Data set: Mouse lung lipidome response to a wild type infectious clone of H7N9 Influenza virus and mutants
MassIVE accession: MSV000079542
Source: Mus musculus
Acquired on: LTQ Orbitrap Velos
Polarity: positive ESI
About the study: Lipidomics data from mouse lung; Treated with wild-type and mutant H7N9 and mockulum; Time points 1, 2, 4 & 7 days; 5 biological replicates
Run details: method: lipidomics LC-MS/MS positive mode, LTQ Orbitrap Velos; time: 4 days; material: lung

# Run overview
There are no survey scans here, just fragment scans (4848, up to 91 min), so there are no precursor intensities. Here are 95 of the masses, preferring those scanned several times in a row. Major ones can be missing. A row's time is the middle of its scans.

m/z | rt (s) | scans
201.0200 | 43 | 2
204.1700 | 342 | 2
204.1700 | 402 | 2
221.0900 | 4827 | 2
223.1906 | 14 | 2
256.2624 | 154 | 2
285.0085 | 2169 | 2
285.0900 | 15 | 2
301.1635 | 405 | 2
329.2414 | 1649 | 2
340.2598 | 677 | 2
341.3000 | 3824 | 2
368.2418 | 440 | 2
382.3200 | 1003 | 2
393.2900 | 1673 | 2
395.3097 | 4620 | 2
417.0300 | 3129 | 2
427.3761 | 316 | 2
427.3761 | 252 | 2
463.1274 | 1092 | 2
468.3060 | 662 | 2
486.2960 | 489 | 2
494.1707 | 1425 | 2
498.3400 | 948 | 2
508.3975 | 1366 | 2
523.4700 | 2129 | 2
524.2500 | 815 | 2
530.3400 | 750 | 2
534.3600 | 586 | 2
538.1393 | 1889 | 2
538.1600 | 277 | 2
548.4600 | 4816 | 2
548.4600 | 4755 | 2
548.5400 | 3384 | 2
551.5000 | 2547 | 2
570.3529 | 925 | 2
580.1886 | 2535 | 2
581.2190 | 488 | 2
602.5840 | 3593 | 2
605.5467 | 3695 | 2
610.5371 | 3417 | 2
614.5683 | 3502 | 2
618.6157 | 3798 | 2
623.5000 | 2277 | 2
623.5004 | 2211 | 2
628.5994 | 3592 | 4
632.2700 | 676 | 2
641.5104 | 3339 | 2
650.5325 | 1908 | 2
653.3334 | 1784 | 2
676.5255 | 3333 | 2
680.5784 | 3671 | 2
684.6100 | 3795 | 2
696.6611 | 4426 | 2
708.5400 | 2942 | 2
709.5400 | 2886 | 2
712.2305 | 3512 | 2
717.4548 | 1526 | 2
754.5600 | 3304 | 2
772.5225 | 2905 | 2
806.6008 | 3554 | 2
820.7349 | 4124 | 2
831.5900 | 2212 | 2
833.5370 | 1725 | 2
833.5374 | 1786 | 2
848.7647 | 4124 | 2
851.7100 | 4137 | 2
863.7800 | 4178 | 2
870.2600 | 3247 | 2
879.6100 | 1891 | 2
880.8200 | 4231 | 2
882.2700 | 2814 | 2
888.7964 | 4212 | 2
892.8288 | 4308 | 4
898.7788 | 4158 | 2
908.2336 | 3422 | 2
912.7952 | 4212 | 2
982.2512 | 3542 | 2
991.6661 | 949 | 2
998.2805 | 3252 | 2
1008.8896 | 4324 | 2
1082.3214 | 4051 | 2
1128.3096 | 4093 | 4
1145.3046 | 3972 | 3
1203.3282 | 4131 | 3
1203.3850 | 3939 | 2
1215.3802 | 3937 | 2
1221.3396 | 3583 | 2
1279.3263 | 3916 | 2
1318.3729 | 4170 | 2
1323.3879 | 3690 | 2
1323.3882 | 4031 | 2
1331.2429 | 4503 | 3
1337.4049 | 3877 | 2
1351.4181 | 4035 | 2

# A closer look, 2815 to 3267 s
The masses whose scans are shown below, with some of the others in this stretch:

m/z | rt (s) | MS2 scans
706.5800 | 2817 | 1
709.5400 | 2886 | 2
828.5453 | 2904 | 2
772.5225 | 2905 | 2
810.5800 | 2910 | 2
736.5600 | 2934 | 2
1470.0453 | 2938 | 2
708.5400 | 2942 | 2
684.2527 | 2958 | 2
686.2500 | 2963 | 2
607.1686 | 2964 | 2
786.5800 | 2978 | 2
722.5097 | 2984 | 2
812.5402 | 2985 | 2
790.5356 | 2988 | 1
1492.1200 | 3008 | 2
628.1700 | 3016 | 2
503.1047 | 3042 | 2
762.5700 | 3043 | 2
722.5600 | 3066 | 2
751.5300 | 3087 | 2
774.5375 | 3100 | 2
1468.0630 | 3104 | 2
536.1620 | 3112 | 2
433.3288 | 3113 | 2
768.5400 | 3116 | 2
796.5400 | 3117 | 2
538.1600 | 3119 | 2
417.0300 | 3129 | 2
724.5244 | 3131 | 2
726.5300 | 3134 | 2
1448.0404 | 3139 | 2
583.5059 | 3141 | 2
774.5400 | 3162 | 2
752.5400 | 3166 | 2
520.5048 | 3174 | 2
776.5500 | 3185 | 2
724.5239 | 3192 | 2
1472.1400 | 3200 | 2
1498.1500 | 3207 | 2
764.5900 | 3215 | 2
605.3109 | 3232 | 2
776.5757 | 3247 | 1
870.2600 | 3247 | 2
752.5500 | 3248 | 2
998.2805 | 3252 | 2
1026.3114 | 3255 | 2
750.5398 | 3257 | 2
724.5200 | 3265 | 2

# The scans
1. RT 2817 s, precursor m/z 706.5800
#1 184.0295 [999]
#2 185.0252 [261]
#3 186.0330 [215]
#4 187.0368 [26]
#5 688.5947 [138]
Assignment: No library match. Candidate ion formulas, none certain: C38H81N3O6P+ 0.09.

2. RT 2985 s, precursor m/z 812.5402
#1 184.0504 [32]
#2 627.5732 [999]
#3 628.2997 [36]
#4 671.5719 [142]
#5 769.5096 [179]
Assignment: Ion formula C44H79NO10P+; adduct and structure open. This scan alone may not settle the call.

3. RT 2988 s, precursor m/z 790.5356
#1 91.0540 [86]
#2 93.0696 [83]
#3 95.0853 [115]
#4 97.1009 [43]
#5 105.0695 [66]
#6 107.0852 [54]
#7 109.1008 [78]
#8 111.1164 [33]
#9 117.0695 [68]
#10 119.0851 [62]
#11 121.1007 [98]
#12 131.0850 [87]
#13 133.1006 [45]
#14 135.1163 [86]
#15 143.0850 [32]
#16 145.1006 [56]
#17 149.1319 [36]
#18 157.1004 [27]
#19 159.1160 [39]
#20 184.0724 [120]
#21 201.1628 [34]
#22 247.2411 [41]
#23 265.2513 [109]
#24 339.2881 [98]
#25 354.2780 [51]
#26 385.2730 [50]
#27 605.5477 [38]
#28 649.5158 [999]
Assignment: Ion formula C45H77NO8P+; adduct and structure open. Confidence 1.00.
Peak formulas, by exact mass:
- 91.0540: C7H7+
- 93.0696: C7H9+
- 95.0853: C7H11+
- 97.1009: C7H13+
- 105.0695: C8H9+
- 107.0852: C8H11+
- 109.1008: C8H13+
- 117.0695: C9H9+
- 119.0851: C9H11+
- 121.1007: C9H13+
- 131.0850: C10H11+
- 133.1006: C10H13+
- 135.1163: C10H15+
- 145.1006: C11H13+
- 184.0724: C5H15NO4P+
- 247.2411: C18H31+
- 265.2513: C18H33O+
- 339.2881: C21H39O3+
- 354.2780: C24H36NO+
- 385.2730: C25H37O3+
- 649.5158: C43H69O4+

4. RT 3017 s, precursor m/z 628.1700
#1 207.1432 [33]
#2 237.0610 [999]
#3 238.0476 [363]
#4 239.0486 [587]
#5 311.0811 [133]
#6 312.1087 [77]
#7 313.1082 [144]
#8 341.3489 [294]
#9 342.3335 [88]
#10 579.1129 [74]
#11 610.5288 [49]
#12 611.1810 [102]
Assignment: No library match. No formula scored well.

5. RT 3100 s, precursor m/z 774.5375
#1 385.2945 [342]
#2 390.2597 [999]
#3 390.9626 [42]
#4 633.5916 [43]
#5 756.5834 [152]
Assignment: Ion formula C45H77NO7P+; adduct and structure open. This scan alone may not settle the call.

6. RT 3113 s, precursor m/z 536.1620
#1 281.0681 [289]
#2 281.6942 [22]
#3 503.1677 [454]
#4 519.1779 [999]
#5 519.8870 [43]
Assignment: Likely siloxane background ion. This scan alone may not settle the call. Confidence 0.93.

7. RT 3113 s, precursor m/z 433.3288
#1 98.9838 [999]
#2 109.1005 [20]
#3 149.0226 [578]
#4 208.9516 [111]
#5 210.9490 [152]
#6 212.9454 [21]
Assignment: Tentative composition C27H45O4+. Much of the strong signal is not assigned to this ion.

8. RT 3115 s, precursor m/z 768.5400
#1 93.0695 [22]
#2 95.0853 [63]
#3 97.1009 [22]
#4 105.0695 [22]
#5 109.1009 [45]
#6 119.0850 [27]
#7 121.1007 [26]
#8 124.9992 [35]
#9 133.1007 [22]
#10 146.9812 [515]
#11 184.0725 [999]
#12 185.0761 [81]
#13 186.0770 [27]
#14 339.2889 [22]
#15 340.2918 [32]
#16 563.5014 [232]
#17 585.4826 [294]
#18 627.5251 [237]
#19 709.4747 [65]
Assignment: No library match. No formula scored well. Precursor loses C2H8NO4P to 627.5251. Low-mass fragments fit 95.0853 C7H11+.

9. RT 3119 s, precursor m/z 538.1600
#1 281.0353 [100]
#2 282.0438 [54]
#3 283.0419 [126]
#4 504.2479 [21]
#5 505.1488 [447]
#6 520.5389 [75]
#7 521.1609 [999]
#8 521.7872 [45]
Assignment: The ion is best explained as C28H21FN7O4+.
Peak formulas, by exact mass:
- 505.1488: C27H19N7O4+•
- 521.1609: C28H20FN7O3+•

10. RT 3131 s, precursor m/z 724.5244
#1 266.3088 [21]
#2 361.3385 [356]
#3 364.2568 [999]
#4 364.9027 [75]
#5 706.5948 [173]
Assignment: Ion formula C41H75NO7P+; adduct and structure open. This scan alone may not settle the call. Much of the strong signal is not assigned to this ion.

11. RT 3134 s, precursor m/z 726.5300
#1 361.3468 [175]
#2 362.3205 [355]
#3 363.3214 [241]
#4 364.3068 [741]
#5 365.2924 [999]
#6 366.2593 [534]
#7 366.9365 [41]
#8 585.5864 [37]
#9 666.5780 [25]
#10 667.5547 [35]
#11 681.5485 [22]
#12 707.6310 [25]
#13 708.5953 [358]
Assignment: Tentative composition C41H75NO7P+. What was isolated is the M+2 isotope of that ion.

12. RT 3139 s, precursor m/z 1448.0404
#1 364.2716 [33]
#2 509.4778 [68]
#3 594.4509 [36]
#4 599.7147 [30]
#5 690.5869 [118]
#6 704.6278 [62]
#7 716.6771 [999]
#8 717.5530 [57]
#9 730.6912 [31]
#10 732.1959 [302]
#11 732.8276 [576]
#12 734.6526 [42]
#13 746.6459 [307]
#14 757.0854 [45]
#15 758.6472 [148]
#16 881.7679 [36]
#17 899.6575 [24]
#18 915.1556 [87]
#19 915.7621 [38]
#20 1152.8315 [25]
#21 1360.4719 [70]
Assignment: Tentative composition C82H149N2O14P2+. This ion alone may not settle the call. Much of the strong signal is not assigned to this ion.

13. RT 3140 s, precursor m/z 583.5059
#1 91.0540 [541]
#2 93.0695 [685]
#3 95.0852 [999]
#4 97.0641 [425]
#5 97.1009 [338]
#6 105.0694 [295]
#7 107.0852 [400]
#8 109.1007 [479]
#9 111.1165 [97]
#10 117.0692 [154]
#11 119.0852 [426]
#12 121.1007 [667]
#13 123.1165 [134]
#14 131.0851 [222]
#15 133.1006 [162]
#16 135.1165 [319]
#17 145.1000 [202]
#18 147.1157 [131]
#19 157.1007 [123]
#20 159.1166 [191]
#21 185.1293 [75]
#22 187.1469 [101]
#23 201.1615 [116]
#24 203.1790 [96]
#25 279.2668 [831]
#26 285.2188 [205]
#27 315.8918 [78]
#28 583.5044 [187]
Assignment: Tentative composition C39H67O3+. Confidence 0.51.
Peak formulas, by exact mass:
- 91.0540: C7H7+
- 93.0695: C7H9+
- 95.0852: C7H11+
- 97.0641: C6H9O+
- 97.1009: C7H13+
- 105.0694: C8H9+
- 107.0852: C8H11+
- 109.1007: C8H13+
- 111.1165: C8H15+
- 117.0692: C9H9+
- 119.0852: C9H11+
- 121.1007: C9H13+
- 123.1165: C9H15+
- 131.0851: C10H11+
- 133.1006: C10H13+
- 135.1165: C10H15+
- 145.1000: C11H13+
- 147.1157: C11H15+
- 157.1007: C12H13+
- 159.1166: C12H15+
- 187.1469: C14H19+
- 203.1790: C15H23+
- 279.2668: C19H35O+
- 583.5044: C39H67O3+ (precursor)

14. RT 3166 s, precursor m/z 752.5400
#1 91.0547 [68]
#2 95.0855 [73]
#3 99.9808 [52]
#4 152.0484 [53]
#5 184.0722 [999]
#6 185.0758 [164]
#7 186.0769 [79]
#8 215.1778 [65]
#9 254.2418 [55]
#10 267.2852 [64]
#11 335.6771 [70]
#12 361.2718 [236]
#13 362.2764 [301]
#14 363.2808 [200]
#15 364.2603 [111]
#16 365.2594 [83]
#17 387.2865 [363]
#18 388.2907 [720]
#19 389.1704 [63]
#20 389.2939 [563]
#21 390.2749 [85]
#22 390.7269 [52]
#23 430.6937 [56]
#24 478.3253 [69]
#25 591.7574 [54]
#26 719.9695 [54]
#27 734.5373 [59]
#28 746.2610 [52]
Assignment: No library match. No formula scored well. Low-mass fragments fit 95.0855 C7H11+, 91.0547 C7H7+.

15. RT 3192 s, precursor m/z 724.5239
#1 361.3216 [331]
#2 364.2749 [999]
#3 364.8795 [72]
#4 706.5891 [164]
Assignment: Ion formula C41H75NO7P+; adduct and structure open. This scan alone may not settle the call. Confidence 0.98.

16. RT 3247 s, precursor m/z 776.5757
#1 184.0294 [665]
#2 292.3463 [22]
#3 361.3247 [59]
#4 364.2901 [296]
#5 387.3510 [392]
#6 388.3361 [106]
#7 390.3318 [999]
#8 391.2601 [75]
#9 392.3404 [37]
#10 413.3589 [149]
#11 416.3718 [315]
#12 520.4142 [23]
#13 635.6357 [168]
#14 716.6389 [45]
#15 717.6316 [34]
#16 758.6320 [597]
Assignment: Tentative composition C42H83NO9P+. Confidence 0.54.
Peak formulas, by exact mass:
- 416.3718: C24H50NO4+

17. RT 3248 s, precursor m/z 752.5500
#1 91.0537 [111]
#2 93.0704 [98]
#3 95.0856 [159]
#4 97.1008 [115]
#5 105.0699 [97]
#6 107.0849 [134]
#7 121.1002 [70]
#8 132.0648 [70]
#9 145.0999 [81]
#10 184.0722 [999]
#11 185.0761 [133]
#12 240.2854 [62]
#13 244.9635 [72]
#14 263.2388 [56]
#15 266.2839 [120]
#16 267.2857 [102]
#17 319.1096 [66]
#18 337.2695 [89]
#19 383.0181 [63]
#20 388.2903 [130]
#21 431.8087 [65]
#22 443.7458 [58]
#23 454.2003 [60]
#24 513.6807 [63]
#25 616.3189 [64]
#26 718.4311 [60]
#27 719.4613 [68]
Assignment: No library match. No formula scored well. Low-mass fragments fit 145.0999 C11H13+, 132.0648 C5H10NO3+, 121.1002 C9H13+, 107.0849 C8H11+, 105.0699 C8H9+, 97.1008 C7H13+, 95.0856 C7H11+, 91.0537 C7H7+.

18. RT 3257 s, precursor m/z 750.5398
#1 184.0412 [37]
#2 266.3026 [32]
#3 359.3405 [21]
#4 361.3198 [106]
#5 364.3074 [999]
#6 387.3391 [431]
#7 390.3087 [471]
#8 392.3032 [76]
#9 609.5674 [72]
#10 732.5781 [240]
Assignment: Ion formula C43H77NO7P+; adduct and structure open. This scan alone may not settle the call. Confidence 0.98.

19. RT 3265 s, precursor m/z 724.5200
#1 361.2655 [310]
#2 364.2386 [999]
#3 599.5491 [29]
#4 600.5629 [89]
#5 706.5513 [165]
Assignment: Ion formula C41H75NO7P+; adduct and structure open. This scan alone may not settle the call. Confidence 0.96.

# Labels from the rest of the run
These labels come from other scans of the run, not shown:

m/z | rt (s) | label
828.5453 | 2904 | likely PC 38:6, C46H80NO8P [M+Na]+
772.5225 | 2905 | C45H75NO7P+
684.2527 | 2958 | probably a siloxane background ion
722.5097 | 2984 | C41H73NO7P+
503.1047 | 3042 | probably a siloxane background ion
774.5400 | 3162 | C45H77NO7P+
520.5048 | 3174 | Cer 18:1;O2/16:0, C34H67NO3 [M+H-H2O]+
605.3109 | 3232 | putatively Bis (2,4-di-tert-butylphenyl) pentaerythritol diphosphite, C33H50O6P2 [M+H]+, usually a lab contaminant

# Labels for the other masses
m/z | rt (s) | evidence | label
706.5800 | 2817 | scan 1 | unassigned
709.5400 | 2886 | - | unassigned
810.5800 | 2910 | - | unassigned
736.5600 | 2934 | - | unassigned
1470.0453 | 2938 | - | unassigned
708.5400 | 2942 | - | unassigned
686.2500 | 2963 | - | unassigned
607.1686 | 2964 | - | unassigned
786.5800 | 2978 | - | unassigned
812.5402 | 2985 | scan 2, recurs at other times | probably C44H79NO10P+ (perhaps background, or a peak's tail)
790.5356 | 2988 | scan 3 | C45H77NO8P+
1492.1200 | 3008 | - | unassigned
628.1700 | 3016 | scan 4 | unassigned
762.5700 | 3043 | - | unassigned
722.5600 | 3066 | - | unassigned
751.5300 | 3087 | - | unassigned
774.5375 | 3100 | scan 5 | probably C45H77NO7P+
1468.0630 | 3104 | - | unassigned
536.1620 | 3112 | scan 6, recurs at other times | probably a siloxane background ion (perhaps background, or a peak's tail)
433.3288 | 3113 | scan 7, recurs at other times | tentatively C27H45O4+ (the spectrum may be mixed) (perhaps background, or a peak's tail)
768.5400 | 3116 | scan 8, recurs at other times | unassigned (perhaps background, or a peak's tail)
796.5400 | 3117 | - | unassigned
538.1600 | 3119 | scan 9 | C28H21FN7O4+
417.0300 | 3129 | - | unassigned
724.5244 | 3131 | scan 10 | probably C41H75NO7P+ (the spectrum may be mixed)
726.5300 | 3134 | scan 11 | perhaps an isotope peak of C41H75NO7P+
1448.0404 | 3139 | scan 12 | tentatively C82H149N2O14P2+ (the spectrum may be mixed)
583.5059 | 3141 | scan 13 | tentatively C39H67O3+
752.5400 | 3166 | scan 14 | unassigned
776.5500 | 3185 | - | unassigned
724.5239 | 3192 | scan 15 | probably C41H75NO7P+
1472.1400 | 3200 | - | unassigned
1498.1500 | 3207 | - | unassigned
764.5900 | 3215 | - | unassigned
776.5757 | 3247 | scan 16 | tentatively C42H83NO9P+
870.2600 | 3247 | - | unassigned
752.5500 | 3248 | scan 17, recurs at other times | unassigned (perhaps background, or a peak's tail)
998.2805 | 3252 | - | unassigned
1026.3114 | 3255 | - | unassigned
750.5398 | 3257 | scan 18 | probably C43H77NO7P+
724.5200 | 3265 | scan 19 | probably C41H75NO7P+